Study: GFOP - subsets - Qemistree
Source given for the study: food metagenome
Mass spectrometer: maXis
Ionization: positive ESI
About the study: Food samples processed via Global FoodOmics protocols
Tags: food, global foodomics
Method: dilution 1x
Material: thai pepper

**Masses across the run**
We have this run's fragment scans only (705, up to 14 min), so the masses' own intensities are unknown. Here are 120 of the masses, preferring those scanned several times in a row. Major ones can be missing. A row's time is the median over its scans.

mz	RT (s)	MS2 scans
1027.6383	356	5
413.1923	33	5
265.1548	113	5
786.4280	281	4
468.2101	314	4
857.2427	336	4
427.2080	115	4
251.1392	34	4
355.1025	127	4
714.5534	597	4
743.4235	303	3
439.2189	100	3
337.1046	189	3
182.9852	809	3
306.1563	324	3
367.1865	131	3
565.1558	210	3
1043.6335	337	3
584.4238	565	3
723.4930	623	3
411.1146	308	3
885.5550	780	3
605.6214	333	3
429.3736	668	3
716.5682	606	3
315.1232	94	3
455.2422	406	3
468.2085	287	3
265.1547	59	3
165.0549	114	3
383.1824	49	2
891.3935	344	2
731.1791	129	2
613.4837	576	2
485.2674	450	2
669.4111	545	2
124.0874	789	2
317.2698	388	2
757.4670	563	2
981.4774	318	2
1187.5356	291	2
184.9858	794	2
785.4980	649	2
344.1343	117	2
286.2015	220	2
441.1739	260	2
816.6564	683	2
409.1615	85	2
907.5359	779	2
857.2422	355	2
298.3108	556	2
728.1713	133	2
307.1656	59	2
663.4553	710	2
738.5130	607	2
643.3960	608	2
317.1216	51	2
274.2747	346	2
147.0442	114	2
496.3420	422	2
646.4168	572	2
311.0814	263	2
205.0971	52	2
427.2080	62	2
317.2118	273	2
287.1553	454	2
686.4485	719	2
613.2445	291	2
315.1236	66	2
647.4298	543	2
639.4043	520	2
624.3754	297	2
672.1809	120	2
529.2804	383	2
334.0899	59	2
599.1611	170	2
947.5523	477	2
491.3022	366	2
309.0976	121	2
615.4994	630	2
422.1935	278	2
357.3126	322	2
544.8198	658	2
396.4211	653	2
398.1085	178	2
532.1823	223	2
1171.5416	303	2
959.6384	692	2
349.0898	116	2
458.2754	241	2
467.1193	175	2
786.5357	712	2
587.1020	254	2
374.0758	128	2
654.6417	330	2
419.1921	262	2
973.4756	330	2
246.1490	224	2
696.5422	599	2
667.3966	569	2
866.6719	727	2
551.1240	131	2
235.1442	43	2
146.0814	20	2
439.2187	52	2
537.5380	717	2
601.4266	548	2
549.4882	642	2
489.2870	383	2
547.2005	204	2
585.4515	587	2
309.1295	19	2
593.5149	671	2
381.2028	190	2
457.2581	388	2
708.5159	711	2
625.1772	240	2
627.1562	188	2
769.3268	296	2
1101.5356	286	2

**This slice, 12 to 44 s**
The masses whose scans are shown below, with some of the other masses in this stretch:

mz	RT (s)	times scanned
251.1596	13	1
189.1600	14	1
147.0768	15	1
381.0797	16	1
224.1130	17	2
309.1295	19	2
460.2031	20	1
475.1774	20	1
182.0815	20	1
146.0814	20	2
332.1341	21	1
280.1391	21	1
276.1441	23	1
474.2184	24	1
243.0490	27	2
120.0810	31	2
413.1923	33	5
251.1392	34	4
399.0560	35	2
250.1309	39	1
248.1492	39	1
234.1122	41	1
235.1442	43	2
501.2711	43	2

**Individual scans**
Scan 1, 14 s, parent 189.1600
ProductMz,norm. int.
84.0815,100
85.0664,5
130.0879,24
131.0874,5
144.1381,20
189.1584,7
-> The ion is C9H21N2O2+. Likely class: Carboxylic acids and derivatives.
Peaks: m/z 84.0815 C5H10N+; m/z 144.1381 C8H18NO+; m/z 189.1584 C9H21N2O2+ precursor

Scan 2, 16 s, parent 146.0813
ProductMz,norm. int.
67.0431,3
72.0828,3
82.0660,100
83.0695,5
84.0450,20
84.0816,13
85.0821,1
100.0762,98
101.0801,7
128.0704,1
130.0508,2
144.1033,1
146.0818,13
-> Level 3: related to the [M+H]+ ion of threonine, CC(O)C(N)C(=O)O, with +C2H2 (+26.0157 Da). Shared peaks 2, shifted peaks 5. Formula C6H11NO3, [M+H]+. Suggests C2H2 more (two carbons and a double bond). The formula is firmer than the structure.
Peaks: m/z 82.0660 C5H8N+; m/z 84.0450 C4H6NO+; m/z 100.0762 C5H10NO+; m/z 128.0704 C6H10NO2+; m/z 146.0818 C6H12NO3+ precursor

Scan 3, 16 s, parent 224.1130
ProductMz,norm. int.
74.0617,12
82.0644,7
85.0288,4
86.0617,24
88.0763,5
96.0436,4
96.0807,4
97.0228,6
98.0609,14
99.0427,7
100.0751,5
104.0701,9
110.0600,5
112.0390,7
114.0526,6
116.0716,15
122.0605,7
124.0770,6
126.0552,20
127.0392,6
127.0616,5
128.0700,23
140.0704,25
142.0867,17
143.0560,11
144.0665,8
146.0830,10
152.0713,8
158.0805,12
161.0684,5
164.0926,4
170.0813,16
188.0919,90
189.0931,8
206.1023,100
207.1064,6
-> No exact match. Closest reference: a known compound, CC(NC(C=O)C(O)C(O)C(O)CO)C(O)O ([M+H]+ 254.1234), shifted by -30.0106 (-CH2O). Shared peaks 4, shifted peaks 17. Formula C8H17NO6, [M+H]+. Treat the relationship as a lead only.
Peaks: m/z 85.0288 C4H5O2+; m/z 98.0609 C5H8NO+; m/z 100.0751 C5H10NO+; m/z 104.0701 C4H10NO2+; m/z 110.0600 C6H8NO+; m/z 116.0716 C5H10NO2+; m/z 122.0605 C7H8NO+; m/z 126.0552 C6H8NO2+; m/z 127.0392 C6H7O3+; m/z 128.0700 C6H10NO2+; m/z 140.0704 C7H10NO2+; m/z 142.0867 C7H12NO2+; m/z 144.0665 C6H10NO3+; m/z 152.0713 C8H10NO2+; m/z 158.0805 C7H12NO3+; m/z 170.0813 C8H12NO3+; m/z 188.0919 C8H14NO4+; m/z 206.1023 C8H16NO5+

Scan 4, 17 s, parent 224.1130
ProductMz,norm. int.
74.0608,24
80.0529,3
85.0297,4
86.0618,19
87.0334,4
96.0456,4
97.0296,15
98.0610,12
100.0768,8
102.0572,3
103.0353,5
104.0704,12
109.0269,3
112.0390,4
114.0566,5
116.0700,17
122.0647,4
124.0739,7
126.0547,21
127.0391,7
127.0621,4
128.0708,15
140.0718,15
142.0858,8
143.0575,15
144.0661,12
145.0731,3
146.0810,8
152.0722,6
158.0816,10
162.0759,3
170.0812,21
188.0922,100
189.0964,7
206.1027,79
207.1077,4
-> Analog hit: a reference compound | CC(NC(C=O)C(O)C(O)C(O)CO)C(O)O | [M+H]+ | delta -30.0106 | -CH2O. 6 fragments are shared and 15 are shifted. So [M+H]+ of C8H17NO6. The link is tentative.
Peaks: m/z 74.0608 C3H8NO+; m/z 97.0296 C5H5O2+; m/z 98.0610 C5H8NO+; m/z 100.0768 C5H10NO+; m/z 104.0704 C4H10NO2+; m/z 116.0700 C5H10NO2+; m/z 126.0547 C6H8NO2+; m/z 127.0391 C6H7O3+; m/z 128.0708 C6H10NO2+; m/z 140.0718 C7H10NO2+; m/z 142.0858 C7H12NO2+; m/z 144.0661 C6H10NO3+; m/z 146.0810 C6H12NO3+; m/z 158.0816 C7H12NO3+; m/z 170.0812 C8H12NO3+; m/z 188.0922 C8H14NO4+; m/z 206.1027 C8H16NO5+

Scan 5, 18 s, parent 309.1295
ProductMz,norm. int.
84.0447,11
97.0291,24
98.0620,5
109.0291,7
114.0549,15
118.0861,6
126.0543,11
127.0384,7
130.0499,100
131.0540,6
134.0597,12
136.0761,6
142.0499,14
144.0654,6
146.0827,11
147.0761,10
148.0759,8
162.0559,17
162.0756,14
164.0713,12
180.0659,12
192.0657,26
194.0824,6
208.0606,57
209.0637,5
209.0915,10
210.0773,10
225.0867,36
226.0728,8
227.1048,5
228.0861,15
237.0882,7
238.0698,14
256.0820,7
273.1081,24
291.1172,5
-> Ion C11H21N2O8+, likely [M+H]+ of C11H20N2O8; structure open.
Chance of each structure for C11H20N2O8 [M+H]+: NC(=O)CCC(NCC(=O)C(O)C(O)C(O)CO)C(=O)O, p=45%; NC(=O)CCC(NC(C=O)C(O)C(O)C(O)CO)C(=O)O (in silico), p=3%; not listed, p=52%
Peaks: m/z 84.0447 C4H6NO+; m/z 97.0291 C5H5O2+; m/z 109.0291 C6H5O2+; m/z 114.0549 C5H8NO2+; m/z 118.0861 C5H12NO2+; m/z 126.0543 C6H8NO2+; m/z 127.0384 C6H7O3+; m/z 130.0499 C5H8NO3+; m/z 134.0597 C8H8NO+; m/z 136.0761 C8H10NO+; m/z 142.0499 C6H8NO3+; m/z 144.0654 C6H10NO3+; m/z 147.0761 C5H11N2O3+; m/z 148.0759 C9H10NO+; m/z 162.0559 C9H8NO2+; m/z 162.0756 C6H12NO4+; m/z 164.0713 C9H10NO2+; m/z 180.0659 C9H10NO3+; m/z 192.0657 C10H10NO3+; m/z 194.0824 C10H12NO3+; m/z 208.0606 C10H10NO4+; m/z 209.0915 C10H13N2O3+; m/z 210.0773 C10H12NO4+; m/z 225.0867 C10H13N2O4+; m/z 228.0861 C10H14NO5+; m/z 237.0882 C11H13N2O4+; m/z 256.0820 C11H14NO6+; m/z 273.1081 C11H17N2O6+

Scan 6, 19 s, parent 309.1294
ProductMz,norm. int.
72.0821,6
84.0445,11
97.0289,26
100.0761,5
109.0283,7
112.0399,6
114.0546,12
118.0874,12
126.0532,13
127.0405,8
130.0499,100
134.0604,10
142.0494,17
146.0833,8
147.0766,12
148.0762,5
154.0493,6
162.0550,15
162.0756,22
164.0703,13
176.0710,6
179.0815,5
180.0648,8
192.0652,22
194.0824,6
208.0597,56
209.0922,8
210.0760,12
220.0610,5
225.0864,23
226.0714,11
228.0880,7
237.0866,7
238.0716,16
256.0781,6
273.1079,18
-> Ion C11H21N2O8+, likely [M+H]+ of C11H20N2O8; structure open. Likely class: Carboxylic acids and derivatives.
Chance of each structure for C11H20N2O8 [M+H]+: NC(=O)CCC(NCC(=O)C(O)C(O)C(O)CO)C(=O)O, p=45%; NC(=O)CCC(NC(C=O)C(O)C(O)C(O)CO)C(=O)O (in silico), p=3%; not listed, p=52%
Peaks: m/z 84.0445 C4H6NO+; m/z 97.0289 C5H5O2+; m/z 100.0761 C5H10NO+; m/z 109.0283 C6H5O2+; m/z 112.0399 C5H6NO2+; m/z 114.0546 C5H8NO2+; m/z 118.0874 C5H12NO2+; m/z 130.0499 C5H8NO3+; m/z 134.0604 C8H8NO+; m/z 142.0494 C6H8NO3+; m/z 147.0766 C5H11N2O3+; m/z 148.0762 C9H10NO+; m/z 154.0493 C7H8NO3+; m/z 162.0550 C9H8NO2+; m/z 162.0756 C6H12NO4+; m/z 164.0703 C9H10NO2+; m/z 176.0710 C10H10NO2+; m/z 179.0815 C9H11N2O2+; m/z 192.0652 C10H10NO3+; m/z 194.0824 C10H12NO3+; m/z 209.0922 C10H13N2O3+; m/z 210.0760 C10H12NO4+; m/z 220.0610 C11H10NO4+; m/z 225.0864 C10H13N2O4+; m/z 226.0714 C10H12NO5+; m/z 228.0880 C10H14NO5+; m/z 237.0866 C11H13N2O4+; m/z 238.0716 C11H12NO5+; m/z 273.1079 C11H17N2O6+

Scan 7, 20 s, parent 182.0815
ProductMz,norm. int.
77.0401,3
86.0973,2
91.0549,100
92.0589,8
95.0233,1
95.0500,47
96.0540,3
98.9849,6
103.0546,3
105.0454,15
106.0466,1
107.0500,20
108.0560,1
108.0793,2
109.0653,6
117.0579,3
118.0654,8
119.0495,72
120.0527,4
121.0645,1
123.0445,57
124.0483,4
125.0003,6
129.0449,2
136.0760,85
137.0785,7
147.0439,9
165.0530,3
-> [M+H]+ of Tyrosine (C9H11NO3); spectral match. NC(Cc1ccc(O)cc1)C(=O)O.
Peaks: m/z 91.0549 C7H7+ benzyl/tropylium; m/z 95.0500 C6H7O+; m/z 103.0546 C8H7+; m/z 107.0500 C7H7O+ hydroxybenzyl; m/z 109.0653 C7H9O+; m/z 118.0654 C8H8N+; m/z 119.0495 C8H7O+; m/z 121.0645 C8H9O+; m/z 123.0445 C7H7O2+; m/z 136.0760 C8H10NO+ tyrosine immonium; m/z 147.0439 C9H7O2+

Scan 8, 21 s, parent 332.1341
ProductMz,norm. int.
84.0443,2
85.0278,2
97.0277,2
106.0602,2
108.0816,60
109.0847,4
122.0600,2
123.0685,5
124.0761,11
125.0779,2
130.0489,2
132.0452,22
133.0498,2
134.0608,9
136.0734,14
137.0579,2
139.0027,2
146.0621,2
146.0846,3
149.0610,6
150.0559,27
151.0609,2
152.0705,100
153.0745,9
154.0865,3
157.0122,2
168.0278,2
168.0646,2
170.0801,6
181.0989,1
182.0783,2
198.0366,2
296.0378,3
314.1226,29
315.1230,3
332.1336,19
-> The ion is C14H22NO8+.
Peaks: m/z 108.0816 C7H10N+; m/z 124.0761 C7H10NO+; m/z 132.0452 C8H6NO+; m/z 134.0608 C8H8NO+; m/z 150.0559 C8H8NO2+; m/z 152.0705 C8H10NO2+; m/z 314.1226 C14H20NO7+; m/z 332.1336 C14H22NO8+ precursor

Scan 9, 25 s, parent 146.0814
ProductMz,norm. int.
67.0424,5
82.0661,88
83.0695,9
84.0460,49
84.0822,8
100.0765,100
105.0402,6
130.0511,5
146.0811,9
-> [M+H]+ of C6H11NO3; best candidate, uncertain: CN1CC(O)CC1C(=O)O. A better scan would help confirm this.
Chance of each structure for C6H11NO3 [M+H]+: CN1CC(O)CC1C(=O)O, p=57%; O=C(O)C1CCC(O)CN1, p=6%; (4-hydroxy-1-methylpyrrolidin-2-yl) formate, CN1CC(O)CC1OC=O, p=3%; not listed, p=34%
Peaks: m/z 82.0661 C5H8N+; m/z 100.0765 C5H10NO+; m/z 130.0511 C5H8NO3+; m/z 146.0811 C6H12NO3+ precursor

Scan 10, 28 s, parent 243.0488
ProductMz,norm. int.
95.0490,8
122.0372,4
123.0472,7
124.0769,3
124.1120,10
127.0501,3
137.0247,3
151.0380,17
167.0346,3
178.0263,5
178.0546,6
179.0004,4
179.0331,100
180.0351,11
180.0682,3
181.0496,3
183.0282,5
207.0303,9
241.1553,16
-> Best ion formula, uncertain: C9H8N4NaO3+. This ion alone may not settle the call.
Peaks: m/z 95.0490 C6H7O+; m/z 151.0380 C6H5N3O2+•; m/z 183.0282 C7H4N4NaO+

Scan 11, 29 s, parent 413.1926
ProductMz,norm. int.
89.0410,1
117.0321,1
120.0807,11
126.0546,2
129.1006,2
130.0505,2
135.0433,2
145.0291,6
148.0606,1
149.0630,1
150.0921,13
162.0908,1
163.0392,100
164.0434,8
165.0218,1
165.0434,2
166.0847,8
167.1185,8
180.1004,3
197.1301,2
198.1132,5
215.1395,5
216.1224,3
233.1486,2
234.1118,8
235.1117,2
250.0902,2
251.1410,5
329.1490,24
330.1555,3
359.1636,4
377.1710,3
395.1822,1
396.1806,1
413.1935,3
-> Ion C19H29N2O8+, likely [M+H]+ of C19H28N2O8; structure open.
Chance of each structure for C19H28N2O8 [M+H]+: O=C(C=Cc1ccc(O)c(O)c1)NCCCCNCC(=O)C(O)C(O)C(O)CO (in silico), p=18%; not listed, p=82%
Peaks: m/z 120.0807 C8H10N+; m/z 145.0291 C9H5O2+; m/z 150.0921 C9H12NO+; m/z 163.0392 C9H7O3+; m/z 167.1185 C9H15N2O+; m/z 198.1132 C10H16NO3+; m/z 215.1395 C10H19N2O3+; m/z 234.1118 C13H16NO3+; m/z 329.1490 C18H21N2O4+; m/z 413.1935 C19H29N2O8+ precursor

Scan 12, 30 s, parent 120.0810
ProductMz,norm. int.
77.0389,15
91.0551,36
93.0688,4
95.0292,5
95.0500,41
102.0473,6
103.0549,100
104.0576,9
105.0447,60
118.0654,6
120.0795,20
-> The ion is C8H10N+.
Peaks: m/z 77.0389 C6H5+; m/z 91.0551 C7H7+; m/z 103.0549 C8H7+

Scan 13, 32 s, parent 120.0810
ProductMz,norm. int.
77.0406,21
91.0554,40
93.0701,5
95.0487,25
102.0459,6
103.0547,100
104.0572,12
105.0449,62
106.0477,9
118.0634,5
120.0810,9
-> The ion is C8H10N+. A better scan would help confirm this.
Peaks: m/z 91.0554 C7H7+; m/z 93.0701 C7H9+; m/z 103.0547 C8H7+; m/z 120.0810 C8H10N+ precursor

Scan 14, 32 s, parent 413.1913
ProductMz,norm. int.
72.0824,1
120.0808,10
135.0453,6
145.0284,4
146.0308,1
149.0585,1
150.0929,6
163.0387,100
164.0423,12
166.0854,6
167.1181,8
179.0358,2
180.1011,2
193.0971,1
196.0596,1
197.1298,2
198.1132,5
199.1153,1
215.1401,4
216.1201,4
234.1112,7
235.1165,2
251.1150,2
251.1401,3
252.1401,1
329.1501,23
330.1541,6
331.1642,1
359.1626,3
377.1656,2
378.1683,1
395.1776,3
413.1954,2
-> Ion C19H29N2O8+, likely [M+H]+ of C19H28N2O8; structure open. Likely class: Cinnamic acids and derivatives.
Chance of each structure for C19H28N2O8 [M+H]+: O=C(C=Cc1ccc(O)c(O)c1)NCCCCNCC(=O)C(O)C(O)C(O)CO (in silico), p=18%; not listed, p=82%
Peaks: m/z 120.0808 C8H10N+; m/z 145.0284 C9H5O2+; m/z 163.0387 C9H7O3+; m/z 167.1181 C9H15N2O+; m/z 198.1132 C10H16NO3+; m/z 215.1401 C10H19N2O3+; m/z 329.1501 C18H21N2O4+; m/z 413.1954 C19H29N2O8+ precursor

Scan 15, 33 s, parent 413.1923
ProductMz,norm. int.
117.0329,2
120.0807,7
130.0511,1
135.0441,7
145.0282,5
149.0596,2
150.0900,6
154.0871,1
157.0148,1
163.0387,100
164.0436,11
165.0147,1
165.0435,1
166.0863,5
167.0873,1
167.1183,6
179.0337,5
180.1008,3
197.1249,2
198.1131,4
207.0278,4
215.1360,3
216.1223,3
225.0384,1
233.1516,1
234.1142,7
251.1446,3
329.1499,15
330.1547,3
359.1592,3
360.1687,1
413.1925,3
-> Ion C19H29N2O8+, likely [M+H]+ of C19H28N2O8; structure open.
Chance of each structure for C19H28N2O8 [M+H]+: O=C(C=Cc1ccc(O)c(O)c1)NCCCCNCC(=O)C(O)C(O)C(O)CO (in silico), p=15%; not listed, p=85%
Peaks: m/z 120.0807 C8H10N+; m/z 135.0441 C8H7O2+; m/z 145.0282 C9H5O2+; m/z 163.0387 C9H7O3+; m/z 166.0863 C9H12NO2+; m/z 167.1183 C9H15N2O+; m/z 179.0337 C9H7O4+; m/z 329.1499 C18H21N2O4+; m/z 413.1925 C19H29N2O8+ precursor

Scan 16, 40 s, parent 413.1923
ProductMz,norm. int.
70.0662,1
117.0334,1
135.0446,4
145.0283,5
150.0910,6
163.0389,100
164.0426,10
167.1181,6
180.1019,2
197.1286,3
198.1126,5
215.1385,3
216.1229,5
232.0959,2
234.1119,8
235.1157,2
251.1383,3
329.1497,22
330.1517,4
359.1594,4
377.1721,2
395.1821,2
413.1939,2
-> Ion C19H29N2O8+, likely [M+H]+ of C19H28N2O8; structure open.
Chance of each structure for C19H28N2O8 [M+H]+: O=C(C=Cc1ccc(O)c(O)c1)NCCCCNCC(=O)C(O)C(O)C(O)CO (in silico), p=17%; not listed, p=83%
Peaks: m/z 145.0283 C9H5O2+; m/z 150.0910 C9H12NO+; m/z 163.0389 C9H7O3+; m/z 167.1181 C9H15N2O+; m/z 198.1126 C10H16NO3+; m/z 216.1229 C10H18NO4+; m/z 234.1119 C13H16NO3+; m/z 329.1497 C18H21N2O4+; m/z 413.1939 C19H29N2O8+ precursor

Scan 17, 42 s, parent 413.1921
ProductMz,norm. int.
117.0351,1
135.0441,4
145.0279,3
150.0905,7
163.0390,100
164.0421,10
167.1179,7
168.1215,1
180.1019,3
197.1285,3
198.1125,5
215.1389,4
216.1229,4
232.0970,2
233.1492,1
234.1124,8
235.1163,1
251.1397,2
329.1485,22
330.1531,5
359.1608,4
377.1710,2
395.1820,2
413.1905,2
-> Ion C19H29N2O8+, likely [M+H]+ of C19H28N2O8; structure open.
Chance of each structure for C19H28N2O8 [M+H]+: O=C(C=Cc1ccc(O)c(O)c1)NCCCCNCC(=O)C(O)C(O)C(O)CO (in silico), p=17%; not listed, p=83%
Peaks: m/z 135.0441 C8H7O2+; m/z 163.0390 C9H7O3+; m/z 167.1179 C9H15N2O+; m/z 198.1125 C10H16NO3+; m/z 234.1124 C13H16NO3+; m/z 329.1485 C18H21N2O4+; m/z 413.1905 C19H29N2O8+ precursor

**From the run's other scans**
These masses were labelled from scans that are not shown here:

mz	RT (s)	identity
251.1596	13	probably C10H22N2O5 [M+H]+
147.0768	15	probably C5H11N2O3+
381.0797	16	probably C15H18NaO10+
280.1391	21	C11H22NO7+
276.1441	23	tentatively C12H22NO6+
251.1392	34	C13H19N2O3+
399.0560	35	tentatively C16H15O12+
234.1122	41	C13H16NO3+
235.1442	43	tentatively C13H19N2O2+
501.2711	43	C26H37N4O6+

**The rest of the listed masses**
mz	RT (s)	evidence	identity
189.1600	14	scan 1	C9H21N2O2+
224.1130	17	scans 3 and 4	probably C8H17NO6 [M+H]+
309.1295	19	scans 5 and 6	probably C11H20N2O8 [M+H]+
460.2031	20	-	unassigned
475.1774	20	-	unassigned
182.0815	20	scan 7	putatively Tyrosine, C9H11NO3 [M+H]+
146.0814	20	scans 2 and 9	tentatively CN1CC(O)CC1C(=O)O, C6H11NO3 [M+H]+
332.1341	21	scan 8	C14H22NO8+
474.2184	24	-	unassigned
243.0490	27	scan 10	tentatively C9H8N4NaO3+
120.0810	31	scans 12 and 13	C8H10N+
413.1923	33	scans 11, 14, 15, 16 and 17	probably C19H28N2O8 [M+H]+
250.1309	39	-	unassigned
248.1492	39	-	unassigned